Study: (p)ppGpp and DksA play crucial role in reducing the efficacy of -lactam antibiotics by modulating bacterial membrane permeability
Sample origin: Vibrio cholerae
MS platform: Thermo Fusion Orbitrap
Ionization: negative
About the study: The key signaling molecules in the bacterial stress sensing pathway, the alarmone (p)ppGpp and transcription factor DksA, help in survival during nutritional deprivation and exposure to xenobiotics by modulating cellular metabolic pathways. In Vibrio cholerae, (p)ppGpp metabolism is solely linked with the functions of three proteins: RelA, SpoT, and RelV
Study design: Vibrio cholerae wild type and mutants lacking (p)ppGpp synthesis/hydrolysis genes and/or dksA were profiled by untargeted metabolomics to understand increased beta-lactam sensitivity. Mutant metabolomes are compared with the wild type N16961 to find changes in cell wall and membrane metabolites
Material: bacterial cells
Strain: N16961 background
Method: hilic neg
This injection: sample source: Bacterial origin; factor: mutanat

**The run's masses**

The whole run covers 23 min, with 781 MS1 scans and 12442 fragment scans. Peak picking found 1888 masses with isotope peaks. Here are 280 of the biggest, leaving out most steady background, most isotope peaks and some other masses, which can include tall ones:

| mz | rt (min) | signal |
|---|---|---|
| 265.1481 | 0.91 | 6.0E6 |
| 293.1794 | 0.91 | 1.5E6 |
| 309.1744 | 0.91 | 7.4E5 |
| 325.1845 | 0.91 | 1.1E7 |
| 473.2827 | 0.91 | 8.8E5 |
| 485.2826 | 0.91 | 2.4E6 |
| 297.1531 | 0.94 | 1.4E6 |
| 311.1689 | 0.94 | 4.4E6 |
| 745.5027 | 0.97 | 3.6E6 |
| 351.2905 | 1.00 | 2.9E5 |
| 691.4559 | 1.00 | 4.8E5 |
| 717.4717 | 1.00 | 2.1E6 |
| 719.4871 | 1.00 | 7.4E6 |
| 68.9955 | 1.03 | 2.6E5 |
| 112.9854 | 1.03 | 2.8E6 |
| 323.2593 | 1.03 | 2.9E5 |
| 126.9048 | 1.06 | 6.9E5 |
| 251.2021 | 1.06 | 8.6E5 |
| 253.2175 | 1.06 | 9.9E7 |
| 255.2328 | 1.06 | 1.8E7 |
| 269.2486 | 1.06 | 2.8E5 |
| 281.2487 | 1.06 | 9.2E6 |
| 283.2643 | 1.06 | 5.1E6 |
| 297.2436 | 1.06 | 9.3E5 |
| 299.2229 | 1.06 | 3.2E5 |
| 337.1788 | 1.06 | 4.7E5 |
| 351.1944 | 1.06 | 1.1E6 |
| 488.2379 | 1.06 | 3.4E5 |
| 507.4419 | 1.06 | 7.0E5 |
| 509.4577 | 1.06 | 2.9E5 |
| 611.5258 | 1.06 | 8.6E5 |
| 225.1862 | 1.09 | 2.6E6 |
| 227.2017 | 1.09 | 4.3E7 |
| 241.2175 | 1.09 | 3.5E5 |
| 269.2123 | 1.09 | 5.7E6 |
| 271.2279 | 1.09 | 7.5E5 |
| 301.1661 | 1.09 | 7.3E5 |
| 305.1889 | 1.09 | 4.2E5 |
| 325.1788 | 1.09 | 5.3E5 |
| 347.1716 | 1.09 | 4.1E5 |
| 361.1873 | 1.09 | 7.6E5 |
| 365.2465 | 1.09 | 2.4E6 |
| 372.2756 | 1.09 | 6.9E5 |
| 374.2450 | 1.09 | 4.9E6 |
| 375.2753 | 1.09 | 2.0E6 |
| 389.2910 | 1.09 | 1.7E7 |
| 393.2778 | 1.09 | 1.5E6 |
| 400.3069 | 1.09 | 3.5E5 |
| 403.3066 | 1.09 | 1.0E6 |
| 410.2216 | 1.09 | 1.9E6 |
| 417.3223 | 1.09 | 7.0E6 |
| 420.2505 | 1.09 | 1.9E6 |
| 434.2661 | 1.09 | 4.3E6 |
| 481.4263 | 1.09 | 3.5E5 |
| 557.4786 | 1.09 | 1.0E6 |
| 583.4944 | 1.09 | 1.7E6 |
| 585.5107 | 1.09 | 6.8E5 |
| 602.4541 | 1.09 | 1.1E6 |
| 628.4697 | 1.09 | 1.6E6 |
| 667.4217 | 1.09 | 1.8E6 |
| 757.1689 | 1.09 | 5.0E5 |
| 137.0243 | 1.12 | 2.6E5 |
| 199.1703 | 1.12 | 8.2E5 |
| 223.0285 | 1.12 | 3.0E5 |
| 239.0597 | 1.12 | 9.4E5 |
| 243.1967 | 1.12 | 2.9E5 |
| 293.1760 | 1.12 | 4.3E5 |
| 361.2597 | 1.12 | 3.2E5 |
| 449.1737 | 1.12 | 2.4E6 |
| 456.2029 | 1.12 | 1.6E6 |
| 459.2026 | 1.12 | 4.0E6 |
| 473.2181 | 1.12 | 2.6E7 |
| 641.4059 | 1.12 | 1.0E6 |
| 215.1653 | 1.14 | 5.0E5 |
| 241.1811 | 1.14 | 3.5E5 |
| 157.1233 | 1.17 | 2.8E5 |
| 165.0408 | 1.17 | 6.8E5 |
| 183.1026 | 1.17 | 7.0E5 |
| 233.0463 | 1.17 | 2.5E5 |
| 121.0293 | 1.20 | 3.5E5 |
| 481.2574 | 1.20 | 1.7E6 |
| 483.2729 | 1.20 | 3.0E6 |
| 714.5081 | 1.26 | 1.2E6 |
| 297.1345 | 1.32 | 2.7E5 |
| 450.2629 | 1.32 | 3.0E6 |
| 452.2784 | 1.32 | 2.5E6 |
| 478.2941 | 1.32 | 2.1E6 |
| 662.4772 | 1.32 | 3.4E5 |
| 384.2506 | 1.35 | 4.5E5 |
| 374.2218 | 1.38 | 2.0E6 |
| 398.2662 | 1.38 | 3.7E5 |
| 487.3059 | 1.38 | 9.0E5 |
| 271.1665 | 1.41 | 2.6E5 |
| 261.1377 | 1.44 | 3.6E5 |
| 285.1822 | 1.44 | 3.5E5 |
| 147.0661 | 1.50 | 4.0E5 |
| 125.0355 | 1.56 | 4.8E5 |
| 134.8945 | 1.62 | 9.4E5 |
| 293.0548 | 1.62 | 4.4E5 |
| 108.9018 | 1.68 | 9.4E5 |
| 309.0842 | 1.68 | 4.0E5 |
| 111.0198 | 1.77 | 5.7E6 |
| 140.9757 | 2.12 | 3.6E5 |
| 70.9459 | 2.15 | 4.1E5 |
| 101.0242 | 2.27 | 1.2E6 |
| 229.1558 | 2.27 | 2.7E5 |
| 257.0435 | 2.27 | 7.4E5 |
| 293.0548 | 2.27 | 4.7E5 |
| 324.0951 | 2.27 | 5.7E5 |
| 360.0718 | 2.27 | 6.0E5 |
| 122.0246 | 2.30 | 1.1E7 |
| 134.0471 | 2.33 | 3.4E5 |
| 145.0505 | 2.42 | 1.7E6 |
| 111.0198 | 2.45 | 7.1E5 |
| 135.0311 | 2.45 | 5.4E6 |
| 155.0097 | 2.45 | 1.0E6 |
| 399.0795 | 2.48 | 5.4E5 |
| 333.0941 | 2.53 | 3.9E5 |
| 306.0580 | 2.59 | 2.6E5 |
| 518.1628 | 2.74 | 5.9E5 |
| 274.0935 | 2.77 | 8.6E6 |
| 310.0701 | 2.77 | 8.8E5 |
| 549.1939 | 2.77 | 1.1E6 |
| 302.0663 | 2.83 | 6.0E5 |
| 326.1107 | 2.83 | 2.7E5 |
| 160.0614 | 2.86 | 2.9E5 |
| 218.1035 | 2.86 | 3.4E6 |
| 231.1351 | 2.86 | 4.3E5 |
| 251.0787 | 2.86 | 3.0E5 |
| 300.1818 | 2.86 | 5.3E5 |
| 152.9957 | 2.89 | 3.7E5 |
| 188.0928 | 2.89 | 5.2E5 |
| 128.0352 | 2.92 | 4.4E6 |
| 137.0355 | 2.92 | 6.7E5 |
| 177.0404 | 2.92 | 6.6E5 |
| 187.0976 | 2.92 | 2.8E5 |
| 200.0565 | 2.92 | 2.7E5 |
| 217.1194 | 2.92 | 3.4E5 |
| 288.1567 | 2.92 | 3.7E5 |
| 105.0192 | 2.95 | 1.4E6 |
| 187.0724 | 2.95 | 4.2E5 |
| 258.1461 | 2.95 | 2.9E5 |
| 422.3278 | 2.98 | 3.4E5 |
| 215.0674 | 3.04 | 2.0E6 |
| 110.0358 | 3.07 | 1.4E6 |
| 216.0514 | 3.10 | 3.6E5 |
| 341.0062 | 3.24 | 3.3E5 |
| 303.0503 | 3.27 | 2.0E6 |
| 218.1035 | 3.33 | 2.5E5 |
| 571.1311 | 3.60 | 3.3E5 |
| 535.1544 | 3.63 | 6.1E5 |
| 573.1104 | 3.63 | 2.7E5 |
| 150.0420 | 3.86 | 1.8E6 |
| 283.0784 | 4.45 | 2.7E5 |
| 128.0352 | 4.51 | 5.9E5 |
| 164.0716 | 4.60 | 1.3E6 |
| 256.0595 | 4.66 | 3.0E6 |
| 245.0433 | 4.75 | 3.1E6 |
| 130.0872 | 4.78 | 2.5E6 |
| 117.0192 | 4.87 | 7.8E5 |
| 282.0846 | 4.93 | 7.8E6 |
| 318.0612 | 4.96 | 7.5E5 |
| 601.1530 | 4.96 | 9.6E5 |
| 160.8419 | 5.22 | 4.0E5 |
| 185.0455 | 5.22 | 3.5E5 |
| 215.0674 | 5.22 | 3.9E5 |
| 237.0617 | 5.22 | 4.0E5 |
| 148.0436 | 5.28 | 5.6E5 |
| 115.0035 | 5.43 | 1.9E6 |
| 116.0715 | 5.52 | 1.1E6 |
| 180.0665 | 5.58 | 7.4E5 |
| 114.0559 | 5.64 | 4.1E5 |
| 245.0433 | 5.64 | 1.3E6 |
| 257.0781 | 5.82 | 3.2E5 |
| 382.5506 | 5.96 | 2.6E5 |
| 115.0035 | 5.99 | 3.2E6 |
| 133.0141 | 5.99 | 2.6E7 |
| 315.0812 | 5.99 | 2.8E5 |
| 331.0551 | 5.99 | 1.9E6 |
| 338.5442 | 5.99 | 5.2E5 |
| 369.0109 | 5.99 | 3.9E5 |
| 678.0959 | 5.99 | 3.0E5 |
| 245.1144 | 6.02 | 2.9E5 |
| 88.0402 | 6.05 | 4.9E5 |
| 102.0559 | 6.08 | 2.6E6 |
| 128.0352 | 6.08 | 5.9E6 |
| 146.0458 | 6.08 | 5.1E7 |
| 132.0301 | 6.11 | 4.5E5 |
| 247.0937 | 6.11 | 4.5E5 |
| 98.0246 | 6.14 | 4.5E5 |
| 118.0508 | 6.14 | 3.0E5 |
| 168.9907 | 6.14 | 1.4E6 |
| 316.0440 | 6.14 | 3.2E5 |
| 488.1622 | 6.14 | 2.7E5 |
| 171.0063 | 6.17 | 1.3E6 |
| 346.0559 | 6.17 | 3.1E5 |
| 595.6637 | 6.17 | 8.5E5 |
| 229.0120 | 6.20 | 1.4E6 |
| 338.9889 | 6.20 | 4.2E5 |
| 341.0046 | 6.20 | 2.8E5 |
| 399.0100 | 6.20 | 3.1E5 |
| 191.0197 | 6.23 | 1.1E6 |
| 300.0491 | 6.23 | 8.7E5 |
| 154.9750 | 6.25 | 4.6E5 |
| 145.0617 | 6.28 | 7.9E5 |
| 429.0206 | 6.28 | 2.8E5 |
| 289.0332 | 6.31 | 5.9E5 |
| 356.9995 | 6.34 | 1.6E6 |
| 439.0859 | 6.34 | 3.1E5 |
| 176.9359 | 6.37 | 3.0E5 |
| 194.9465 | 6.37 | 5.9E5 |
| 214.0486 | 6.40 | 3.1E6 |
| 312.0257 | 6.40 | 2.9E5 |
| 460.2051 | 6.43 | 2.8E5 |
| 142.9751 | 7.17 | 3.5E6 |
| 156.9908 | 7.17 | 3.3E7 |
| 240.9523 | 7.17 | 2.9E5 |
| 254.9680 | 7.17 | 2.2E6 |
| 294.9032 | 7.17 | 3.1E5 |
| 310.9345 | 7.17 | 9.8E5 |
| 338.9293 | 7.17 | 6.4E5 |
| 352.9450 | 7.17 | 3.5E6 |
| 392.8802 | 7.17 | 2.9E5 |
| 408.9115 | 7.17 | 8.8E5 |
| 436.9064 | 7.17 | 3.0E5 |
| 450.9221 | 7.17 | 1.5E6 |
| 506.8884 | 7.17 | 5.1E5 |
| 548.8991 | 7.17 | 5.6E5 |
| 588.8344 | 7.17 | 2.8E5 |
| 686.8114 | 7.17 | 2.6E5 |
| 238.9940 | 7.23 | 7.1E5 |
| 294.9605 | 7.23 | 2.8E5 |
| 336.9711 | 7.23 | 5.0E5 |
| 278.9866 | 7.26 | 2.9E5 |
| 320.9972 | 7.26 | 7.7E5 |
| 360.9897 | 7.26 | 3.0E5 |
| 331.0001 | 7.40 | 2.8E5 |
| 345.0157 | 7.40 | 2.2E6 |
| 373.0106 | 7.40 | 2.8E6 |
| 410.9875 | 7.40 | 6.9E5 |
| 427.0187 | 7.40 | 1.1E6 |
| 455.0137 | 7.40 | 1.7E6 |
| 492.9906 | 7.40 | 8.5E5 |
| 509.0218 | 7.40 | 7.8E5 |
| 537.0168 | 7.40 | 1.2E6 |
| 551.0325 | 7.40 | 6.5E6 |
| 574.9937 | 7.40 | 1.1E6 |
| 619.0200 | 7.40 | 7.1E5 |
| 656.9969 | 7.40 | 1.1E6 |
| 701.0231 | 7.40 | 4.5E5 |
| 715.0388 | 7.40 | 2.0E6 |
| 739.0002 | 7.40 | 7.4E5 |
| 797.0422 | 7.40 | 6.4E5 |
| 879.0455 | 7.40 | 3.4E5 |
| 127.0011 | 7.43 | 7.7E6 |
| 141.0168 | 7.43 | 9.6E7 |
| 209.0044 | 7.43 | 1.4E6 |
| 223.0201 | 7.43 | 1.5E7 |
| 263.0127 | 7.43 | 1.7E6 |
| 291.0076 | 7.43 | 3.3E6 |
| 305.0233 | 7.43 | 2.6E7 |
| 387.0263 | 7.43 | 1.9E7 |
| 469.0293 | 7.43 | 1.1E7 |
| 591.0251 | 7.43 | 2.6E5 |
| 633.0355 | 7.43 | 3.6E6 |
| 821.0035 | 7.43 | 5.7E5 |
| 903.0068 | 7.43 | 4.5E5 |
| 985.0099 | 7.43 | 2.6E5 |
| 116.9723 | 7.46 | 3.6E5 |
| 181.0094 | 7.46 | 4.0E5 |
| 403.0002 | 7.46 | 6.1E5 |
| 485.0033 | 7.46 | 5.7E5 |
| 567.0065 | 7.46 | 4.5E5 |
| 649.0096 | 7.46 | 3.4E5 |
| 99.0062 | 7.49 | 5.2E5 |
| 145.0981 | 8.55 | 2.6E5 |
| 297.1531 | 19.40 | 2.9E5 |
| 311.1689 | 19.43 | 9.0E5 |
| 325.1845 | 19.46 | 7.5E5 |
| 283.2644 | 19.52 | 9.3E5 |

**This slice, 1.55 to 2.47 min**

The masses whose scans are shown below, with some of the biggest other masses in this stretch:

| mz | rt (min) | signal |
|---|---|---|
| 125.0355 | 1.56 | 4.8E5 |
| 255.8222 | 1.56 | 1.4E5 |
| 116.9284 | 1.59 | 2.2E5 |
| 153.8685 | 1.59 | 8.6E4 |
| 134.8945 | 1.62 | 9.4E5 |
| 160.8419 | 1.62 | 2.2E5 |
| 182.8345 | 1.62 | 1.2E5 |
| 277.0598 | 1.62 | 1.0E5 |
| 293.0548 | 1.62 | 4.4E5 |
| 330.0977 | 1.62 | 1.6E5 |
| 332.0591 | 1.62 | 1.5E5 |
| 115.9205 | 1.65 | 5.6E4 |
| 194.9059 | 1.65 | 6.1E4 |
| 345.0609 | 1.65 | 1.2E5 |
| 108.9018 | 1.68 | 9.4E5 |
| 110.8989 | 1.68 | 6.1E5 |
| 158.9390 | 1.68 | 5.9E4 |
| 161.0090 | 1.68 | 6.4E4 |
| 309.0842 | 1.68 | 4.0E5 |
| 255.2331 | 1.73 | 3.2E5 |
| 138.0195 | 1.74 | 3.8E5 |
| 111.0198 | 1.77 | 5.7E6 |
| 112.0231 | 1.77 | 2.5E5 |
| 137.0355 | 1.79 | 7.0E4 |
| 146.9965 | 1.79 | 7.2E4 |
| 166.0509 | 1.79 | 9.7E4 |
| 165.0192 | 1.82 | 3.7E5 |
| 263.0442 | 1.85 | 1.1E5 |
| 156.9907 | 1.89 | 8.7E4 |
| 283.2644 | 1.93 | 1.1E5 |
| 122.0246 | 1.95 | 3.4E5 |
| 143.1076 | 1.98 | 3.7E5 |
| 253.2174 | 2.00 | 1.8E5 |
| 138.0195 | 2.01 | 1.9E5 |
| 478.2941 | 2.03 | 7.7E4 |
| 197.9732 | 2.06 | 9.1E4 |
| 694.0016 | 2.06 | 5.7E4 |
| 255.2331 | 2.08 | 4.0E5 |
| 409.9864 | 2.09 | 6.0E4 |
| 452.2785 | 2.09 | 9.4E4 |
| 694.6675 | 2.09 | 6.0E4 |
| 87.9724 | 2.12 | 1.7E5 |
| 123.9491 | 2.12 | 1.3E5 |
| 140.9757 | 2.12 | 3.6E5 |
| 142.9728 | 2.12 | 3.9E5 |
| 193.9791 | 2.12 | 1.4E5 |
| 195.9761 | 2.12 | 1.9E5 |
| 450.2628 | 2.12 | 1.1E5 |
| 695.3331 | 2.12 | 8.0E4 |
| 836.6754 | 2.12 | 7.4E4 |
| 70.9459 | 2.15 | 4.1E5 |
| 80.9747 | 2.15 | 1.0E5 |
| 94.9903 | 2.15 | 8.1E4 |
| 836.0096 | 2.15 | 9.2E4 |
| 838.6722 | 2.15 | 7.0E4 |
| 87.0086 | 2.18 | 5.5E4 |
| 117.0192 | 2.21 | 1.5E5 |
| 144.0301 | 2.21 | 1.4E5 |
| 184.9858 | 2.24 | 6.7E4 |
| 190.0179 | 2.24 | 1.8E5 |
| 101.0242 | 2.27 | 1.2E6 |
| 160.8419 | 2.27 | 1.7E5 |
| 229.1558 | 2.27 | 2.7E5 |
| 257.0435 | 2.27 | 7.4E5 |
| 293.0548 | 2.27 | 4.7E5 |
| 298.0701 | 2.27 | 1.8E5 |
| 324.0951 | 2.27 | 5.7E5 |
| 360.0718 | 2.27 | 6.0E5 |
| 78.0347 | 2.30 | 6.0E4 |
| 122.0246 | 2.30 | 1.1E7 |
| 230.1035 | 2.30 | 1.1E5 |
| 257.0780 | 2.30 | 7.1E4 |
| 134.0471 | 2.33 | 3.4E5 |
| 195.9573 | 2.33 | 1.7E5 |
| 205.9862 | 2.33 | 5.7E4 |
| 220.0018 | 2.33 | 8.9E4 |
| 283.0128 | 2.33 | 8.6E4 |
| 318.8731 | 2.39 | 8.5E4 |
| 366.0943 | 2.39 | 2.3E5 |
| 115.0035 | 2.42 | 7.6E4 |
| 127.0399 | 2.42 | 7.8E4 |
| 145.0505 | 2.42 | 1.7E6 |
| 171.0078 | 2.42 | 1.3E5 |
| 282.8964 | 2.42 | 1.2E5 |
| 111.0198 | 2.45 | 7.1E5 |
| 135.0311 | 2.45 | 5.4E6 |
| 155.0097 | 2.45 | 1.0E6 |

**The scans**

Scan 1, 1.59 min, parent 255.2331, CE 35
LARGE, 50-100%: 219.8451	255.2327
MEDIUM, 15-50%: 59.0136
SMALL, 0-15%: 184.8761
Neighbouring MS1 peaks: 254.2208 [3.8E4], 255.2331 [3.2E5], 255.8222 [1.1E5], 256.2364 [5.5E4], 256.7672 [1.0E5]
Ion C16H31O2-, likely [M-H]- of C16H32O2; structure open.

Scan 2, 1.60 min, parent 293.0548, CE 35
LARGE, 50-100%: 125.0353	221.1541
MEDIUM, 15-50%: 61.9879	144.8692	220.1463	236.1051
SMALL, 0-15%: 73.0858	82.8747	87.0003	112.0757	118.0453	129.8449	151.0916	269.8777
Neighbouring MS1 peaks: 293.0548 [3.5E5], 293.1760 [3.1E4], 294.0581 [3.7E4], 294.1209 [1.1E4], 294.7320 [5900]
Tentative composition C10H14ClN2O6-. This scan alone may not settle the call. Much of the strong signal is not assigned to this ion.

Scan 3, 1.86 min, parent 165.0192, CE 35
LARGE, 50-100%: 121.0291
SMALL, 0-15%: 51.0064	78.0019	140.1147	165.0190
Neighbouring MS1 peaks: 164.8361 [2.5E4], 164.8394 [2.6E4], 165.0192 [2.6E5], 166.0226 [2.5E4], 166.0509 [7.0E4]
Ion C8H5O4-, likely [M-H]- of C8H6O4; structure open.
Peaks:
- 121.0291: C7H5O2- (loss of CO2)
- 165.0190: C8H5O4- precursor

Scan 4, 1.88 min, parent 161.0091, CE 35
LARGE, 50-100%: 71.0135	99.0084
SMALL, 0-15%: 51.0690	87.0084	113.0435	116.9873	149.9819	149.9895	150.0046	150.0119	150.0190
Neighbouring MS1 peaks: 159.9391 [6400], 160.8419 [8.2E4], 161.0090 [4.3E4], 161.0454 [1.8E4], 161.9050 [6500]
The ion is C5H5O6-.
Peaks:
- 71.0135: C3H3O2- (loss of C2H2O4)
- 87.0084: C3H3O3- (loss of C2H2O3)
- 99.0084: C4H3O3- (loss of CH2O3)

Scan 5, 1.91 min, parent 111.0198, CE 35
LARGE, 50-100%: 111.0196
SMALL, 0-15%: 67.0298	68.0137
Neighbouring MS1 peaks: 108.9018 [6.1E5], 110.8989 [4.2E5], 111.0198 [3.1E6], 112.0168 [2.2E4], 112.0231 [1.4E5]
Ion C4H3N2O2-, likely [M-H]- of C4H4N2O2; structure open. This scan alone may not settle the call.
Peaks:
- 67.0298: C3H3N2- (loss of CO2)
- 68.0137: C3H2NO- (loss of HNCO)
- 111.0196: C4H3N2O2- precursor
Candidates for C4H4N2O2 [M-H]-, with the chance of each:
- Uracil, O=c1cc[nH]c(=O)[nH]1 (29%)
- Cellocidin, NC(=O)C#CC(N)=O (3%)
- something else (68%)

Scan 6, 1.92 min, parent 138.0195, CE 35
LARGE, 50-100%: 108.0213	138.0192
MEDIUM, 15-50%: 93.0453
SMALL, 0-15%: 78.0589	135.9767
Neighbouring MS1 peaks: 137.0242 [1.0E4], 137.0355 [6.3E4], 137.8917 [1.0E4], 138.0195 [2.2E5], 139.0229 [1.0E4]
Tentative composition C6H4NO3-.

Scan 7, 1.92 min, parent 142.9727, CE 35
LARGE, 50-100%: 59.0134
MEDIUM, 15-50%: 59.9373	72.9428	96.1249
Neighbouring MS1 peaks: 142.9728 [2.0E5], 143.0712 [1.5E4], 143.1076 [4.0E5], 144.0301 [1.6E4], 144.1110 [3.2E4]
Likely inorganic or metal-containing ion. This scan alone may not settle the call. The spectrum may be mixed.

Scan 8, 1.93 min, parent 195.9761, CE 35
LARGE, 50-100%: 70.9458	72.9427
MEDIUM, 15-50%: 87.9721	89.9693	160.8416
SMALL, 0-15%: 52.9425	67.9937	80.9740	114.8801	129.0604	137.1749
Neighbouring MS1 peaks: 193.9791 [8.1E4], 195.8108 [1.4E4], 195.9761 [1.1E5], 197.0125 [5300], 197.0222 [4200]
Likely inorganic or metal-containing ion.

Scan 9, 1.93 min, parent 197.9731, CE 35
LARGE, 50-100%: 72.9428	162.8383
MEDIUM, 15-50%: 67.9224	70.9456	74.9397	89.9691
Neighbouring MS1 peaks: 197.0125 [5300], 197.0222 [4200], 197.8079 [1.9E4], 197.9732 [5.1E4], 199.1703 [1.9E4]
Likely inorganic or metal-containing ion.

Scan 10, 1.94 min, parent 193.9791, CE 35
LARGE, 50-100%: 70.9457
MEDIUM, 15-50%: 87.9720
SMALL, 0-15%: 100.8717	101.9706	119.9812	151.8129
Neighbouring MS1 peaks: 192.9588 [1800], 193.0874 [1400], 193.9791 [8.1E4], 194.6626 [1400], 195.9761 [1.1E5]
Likely inorganic or metal-containing ion.

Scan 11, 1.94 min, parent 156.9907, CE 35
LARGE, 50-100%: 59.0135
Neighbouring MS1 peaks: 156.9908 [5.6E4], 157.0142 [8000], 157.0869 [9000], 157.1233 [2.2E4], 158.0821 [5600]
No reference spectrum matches. No confident formula. Neutral losses: H3PO4 to 59.0135.

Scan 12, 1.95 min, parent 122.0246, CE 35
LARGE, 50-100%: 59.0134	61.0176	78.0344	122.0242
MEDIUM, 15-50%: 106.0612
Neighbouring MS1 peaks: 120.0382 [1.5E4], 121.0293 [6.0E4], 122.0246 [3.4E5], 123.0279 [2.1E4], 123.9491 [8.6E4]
Ion C6H4NO2-, likely [M-H]- of C6H5NO2; structure open.

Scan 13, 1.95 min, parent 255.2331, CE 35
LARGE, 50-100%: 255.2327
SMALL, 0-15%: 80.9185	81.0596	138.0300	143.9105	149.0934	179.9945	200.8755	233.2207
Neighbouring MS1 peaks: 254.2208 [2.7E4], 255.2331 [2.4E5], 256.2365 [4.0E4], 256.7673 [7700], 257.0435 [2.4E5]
Tentative composition C16H31O2-.

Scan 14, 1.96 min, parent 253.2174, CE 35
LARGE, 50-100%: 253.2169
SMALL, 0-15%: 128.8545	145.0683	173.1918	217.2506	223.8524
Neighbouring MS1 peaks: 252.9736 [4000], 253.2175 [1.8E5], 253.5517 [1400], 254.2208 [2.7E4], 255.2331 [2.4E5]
Tentative composition C16H29O2-.

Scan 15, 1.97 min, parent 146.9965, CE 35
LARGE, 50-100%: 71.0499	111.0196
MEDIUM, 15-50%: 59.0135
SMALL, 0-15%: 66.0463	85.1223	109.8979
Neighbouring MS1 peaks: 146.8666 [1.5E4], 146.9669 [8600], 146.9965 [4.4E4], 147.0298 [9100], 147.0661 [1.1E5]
Comes out with scan 5, and together they fit one molecule, C4H4N2O2, as [M-H]- there and [M+Cl]- here. The ion is then C4H4ClN2O2-.
Peaks:
- 59.0135: C2H3O2- (loss of C2HClN2)
- 111.0196: C4H3N2O2- (loss of HCl)

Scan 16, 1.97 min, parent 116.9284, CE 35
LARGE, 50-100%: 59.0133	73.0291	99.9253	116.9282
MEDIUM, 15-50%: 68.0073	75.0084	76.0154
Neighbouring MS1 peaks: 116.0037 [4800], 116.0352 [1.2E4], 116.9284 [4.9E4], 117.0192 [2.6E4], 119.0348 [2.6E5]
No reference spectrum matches. No confident formula.

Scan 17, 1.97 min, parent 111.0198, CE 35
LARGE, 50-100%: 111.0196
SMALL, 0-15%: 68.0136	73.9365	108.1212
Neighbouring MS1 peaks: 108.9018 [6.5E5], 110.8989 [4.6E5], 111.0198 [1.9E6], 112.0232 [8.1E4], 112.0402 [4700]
The ion is C4H3N2O2-. This scan alone may not settle the call.

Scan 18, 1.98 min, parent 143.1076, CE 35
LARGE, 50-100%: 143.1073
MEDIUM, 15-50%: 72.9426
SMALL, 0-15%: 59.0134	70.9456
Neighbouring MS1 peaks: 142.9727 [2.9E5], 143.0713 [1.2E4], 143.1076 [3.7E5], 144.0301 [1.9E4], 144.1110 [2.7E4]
Tentative composition C8H15O2-.

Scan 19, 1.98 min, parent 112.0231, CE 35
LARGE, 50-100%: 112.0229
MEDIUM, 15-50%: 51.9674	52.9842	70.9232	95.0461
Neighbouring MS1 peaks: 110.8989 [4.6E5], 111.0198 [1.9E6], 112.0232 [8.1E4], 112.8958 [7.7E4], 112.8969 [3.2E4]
Likely inorganic or metal-containing ion.

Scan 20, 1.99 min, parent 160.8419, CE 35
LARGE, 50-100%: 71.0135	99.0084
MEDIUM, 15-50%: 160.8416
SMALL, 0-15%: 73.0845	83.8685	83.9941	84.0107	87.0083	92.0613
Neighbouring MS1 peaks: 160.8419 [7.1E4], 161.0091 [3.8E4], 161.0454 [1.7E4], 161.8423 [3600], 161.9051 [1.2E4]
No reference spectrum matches. No confident formula.

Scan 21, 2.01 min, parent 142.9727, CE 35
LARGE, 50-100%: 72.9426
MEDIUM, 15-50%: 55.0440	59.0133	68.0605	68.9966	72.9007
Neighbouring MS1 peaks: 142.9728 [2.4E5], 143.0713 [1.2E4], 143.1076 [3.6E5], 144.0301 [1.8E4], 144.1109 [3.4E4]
Likely inorganic or metal-containing ion. This scan alone may not settle the call. The spectrum may be mixed.

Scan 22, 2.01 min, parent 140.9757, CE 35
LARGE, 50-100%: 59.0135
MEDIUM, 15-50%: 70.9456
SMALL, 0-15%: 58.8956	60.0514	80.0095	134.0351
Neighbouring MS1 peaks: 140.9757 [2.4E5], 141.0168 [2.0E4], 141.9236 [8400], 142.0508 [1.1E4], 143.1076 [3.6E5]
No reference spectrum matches. No confident formula.

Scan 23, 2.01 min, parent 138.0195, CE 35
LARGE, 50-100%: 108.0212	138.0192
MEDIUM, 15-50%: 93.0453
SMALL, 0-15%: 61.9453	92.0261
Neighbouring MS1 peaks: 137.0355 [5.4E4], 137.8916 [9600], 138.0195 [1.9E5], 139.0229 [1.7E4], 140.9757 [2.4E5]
The ion is C6H4NO3-.

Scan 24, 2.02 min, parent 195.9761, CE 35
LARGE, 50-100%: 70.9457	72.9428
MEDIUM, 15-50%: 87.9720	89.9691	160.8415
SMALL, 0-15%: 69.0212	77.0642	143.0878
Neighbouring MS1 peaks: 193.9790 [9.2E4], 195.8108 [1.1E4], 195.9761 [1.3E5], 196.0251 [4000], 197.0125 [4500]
Likely inorganic or metal-containing ion.

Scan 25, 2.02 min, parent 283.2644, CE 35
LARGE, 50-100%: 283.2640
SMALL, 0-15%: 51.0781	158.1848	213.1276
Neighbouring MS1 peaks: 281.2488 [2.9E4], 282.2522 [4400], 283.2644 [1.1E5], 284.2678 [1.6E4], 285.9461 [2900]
Tentative composition C18H35O2-.

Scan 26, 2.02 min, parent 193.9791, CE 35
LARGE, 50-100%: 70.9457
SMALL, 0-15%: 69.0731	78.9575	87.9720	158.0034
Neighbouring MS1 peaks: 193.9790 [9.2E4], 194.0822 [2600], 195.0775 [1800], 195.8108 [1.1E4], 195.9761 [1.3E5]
Likely inorganic or metal-containing ion.

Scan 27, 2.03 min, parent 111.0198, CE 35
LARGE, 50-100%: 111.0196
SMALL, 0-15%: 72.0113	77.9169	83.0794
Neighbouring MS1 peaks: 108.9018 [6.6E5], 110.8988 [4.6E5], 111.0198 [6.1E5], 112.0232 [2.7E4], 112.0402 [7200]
The ion is C4H3N2O2-. This scan alone may not settle the call.

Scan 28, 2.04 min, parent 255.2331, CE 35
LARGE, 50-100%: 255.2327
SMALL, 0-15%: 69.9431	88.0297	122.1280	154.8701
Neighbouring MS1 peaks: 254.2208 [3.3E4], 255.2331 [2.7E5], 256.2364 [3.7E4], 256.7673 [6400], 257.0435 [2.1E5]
Tentative composition C16H31O2-. This scan alone may not settle the call.

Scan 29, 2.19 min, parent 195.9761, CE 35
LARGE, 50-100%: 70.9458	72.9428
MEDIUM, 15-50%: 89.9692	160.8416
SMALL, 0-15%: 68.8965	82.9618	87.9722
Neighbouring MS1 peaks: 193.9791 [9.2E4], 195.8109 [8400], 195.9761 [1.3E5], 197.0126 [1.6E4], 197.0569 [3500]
Likely inorganic or metal-containing ion.

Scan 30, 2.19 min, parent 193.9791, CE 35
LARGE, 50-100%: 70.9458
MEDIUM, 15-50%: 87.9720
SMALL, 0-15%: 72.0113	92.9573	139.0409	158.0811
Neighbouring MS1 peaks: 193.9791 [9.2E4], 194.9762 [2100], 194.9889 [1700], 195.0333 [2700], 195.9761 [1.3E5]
Likely inorganic or metal-containing ion.

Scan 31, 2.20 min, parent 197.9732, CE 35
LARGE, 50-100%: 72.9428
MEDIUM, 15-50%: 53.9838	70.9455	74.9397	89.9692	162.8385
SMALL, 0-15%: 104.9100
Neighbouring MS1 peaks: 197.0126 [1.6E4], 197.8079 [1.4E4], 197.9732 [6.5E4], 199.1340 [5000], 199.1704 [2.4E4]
Likely inorganic or metal-containing ion.

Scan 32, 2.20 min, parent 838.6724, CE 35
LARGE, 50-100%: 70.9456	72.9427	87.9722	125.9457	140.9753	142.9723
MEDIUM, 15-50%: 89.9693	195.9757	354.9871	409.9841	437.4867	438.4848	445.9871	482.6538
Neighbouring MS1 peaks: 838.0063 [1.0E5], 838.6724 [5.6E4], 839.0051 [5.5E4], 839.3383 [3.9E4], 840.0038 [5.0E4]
Likely multiply charged ion. Another ion of the same compound would help confirm this. The spectrum may be mixed.

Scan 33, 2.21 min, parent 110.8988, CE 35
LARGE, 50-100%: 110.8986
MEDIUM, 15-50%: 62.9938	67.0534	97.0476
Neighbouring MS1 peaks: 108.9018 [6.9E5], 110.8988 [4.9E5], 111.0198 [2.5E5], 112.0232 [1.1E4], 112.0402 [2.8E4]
Likely inorganic or metal-containing ion. This scan alone may not settle the call.

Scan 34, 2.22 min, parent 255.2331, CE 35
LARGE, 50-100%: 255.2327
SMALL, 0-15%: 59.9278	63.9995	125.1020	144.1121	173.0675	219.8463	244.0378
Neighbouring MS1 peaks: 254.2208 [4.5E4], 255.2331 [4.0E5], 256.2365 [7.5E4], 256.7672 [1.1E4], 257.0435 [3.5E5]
Tentative composition C16H31O2-.

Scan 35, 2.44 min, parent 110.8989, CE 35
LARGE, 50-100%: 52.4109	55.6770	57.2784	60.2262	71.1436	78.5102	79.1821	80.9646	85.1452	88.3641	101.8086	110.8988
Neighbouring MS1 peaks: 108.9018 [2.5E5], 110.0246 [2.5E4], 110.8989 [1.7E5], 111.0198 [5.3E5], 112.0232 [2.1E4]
Likely inorganic or metal-containing ion. This scan alone may not settle the call. The spectrum may be mixed.

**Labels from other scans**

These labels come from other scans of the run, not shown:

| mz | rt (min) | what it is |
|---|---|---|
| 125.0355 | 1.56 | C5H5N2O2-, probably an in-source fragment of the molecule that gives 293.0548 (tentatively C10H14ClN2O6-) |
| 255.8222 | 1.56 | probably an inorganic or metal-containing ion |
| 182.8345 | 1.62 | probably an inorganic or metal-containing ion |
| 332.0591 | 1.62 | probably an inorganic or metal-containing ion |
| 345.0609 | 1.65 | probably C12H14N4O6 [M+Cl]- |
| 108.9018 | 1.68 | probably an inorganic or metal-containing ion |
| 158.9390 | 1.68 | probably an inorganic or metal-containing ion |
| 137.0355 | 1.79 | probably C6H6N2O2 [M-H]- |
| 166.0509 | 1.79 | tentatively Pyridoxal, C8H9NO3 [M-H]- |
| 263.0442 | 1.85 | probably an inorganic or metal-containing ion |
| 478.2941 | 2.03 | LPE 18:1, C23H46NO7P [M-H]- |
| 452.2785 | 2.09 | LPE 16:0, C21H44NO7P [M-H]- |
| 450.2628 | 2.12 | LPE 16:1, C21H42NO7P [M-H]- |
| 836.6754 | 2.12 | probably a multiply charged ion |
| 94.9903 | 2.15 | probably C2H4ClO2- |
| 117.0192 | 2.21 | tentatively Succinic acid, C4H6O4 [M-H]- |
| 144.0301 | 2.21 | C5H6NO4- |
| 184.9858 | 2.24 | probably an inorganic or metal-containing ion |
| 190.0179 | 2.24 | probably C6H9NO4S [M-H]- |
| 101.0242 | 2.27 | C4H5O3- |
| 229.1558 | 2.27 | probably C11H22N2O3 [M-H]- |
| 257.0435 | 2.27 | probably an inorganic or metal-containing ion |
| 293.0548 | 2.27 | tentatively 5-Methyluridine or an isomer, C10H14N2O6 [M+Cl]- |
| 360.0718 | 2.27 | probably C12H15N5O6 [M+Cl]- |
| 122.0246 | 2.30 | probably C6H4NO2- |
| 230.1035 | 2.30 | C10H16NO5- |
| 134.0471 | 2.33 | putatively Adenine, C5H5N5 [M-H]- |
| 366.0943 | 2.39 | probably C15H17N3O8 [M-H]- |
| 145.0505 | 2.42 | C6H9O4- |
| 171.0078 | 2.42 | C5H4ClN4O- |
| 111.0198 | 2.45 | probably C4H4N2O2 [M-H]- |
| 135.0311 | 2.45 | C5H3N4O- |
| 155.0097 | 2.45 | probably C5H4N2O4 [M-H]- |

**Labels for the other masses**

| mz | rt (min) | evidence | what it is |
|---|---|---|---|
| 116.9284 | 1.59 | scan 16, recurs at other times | unlabelled (perhaps background, or a peak's tail) |
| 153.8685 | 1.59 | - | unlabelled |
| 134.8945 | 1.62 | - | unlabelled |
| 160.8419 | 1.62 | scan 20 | unlabelled |
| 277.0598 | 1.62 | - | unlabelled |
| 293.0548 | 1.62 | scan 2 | tentatively C10H14ClN2O6- (the spectrum may be mixed) |
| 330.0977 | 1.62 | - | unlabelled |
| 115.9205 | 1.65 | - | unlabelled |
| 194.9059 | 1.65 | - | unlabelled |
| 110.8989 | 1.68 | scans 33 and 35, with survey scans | probably an isotope peak of 108.9018 |
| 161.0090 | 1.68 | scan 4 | C5H5O6- |
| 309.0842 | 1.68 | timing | probably [M-H]- of the molecule that gives 345.0609 (C12H14N4O6) |
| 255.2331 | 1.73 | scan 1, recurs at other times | probably C16H32O2 [M-H]- (perhaps background, or a peak's tail) |
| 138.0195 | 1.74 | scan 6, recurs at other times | tentatively C6H4NO3- (perhaps background, or a peak's tail) |
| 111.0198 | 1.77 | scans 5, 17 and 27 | probably C4H4N2O2 [M-H]- |
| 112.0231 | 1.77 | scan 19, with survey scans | probably an isotope peak of 111.0198 |
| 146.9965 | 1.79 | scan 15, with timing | probably [M+Cl]- of the molecule that gives 111.0198 (C4H4N2O2) |
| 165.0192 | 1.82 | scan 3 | probably C8H6O4 [M-H]- |
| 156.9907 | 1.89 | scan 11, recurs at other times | unlabelled (perhaps background, or a peak's tail) |
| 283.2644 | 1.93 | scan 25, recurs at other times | tentatively C18H35O2- (perhaps background, or a peak's tail) |
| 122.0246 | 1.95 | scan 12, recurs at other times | probably C6H5NO2 [M-H]- (perhaps background, or a peak's tail) |
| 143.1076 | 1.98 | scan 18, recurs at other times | tentatively C8H15O2- (perhaps background, or a peak's tail) |
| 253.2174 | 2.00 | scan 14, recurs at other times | tentatively C16H29O2- (perhaps background, or a peak's tail) |
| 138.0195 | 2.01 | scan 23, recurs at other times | probably C6H4NO3- (perhaps background, or a peak's tail) |
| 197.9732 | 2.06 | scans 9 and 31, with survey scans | probably an isotope peak of 195.9761 |
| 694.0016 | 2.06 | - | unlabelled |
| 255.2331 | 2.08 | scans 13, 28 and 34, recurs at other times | tentatively C16H31O2- (perhaps background, or a peak's tail) |
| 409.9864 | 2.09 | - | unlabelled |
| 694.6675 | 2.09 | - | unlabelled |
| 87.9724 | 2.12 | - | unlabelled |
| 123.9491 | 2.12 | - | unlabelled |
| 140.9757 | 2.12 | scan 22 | unlabelled |
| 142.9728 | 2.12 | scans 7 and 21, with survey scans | probably an isotope peak of 140.9757 |
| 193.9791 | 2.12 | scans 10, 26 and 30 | probably an inorganic or metal-containing ion |
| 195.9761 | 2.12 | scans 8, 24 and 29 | probably an inorganic or metal-containing ion |
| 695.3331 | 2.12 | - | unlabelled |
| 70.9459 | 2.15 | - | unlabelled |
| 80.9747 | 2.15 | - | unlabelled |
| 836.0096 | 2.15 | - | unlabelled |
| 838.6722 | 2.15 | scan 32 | probably a multiply charged ion |
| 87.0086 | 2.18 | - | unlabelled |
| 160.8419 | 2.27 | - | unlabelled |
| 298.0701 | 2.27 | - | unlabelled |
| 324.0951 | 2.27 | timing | probably [M-H]- of the molecule that gives 360.0718 (C12H15N5O6) |
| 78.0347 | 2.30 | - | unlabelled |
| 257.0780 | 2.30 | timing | probably [M-H]- of the molecule that gives 293.0548 (tentatively 5-Methyluridine or an isomer) |
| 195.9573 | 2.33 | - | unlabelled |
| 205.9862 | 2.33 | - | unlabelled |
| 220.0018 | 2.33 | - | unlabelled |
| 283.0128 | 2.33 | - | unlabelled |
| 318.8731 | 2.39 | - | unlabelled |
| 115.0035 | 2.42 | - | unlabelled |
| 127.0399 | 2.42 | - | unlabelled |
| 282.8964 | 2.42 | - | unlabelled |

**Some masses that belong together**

- At 1.65 min, 2 masses probably come from one molecule, C12H14N4O6: 345.0609 [M+Cl]- and 309.0842 [M-H]-.
- At 1.77 min, 2 masses probably come from one molecule, C4H4N2O2: 111.0198 [M-H]- and 146.9965 [M+Cl]-.
- At 2.27 min, 2 masses probably come from one molecule, tentatively 5-Methyluridine or an isomer (C10H14N2O6): 293.0548 [M+Cl]- and 257.0780 [M-H]-.
- At 2.27 min, 2 masses probably come from one molecule, C12H15N5O6: 360.0718 [M+Cl]- and 324.0951 [M-H]-.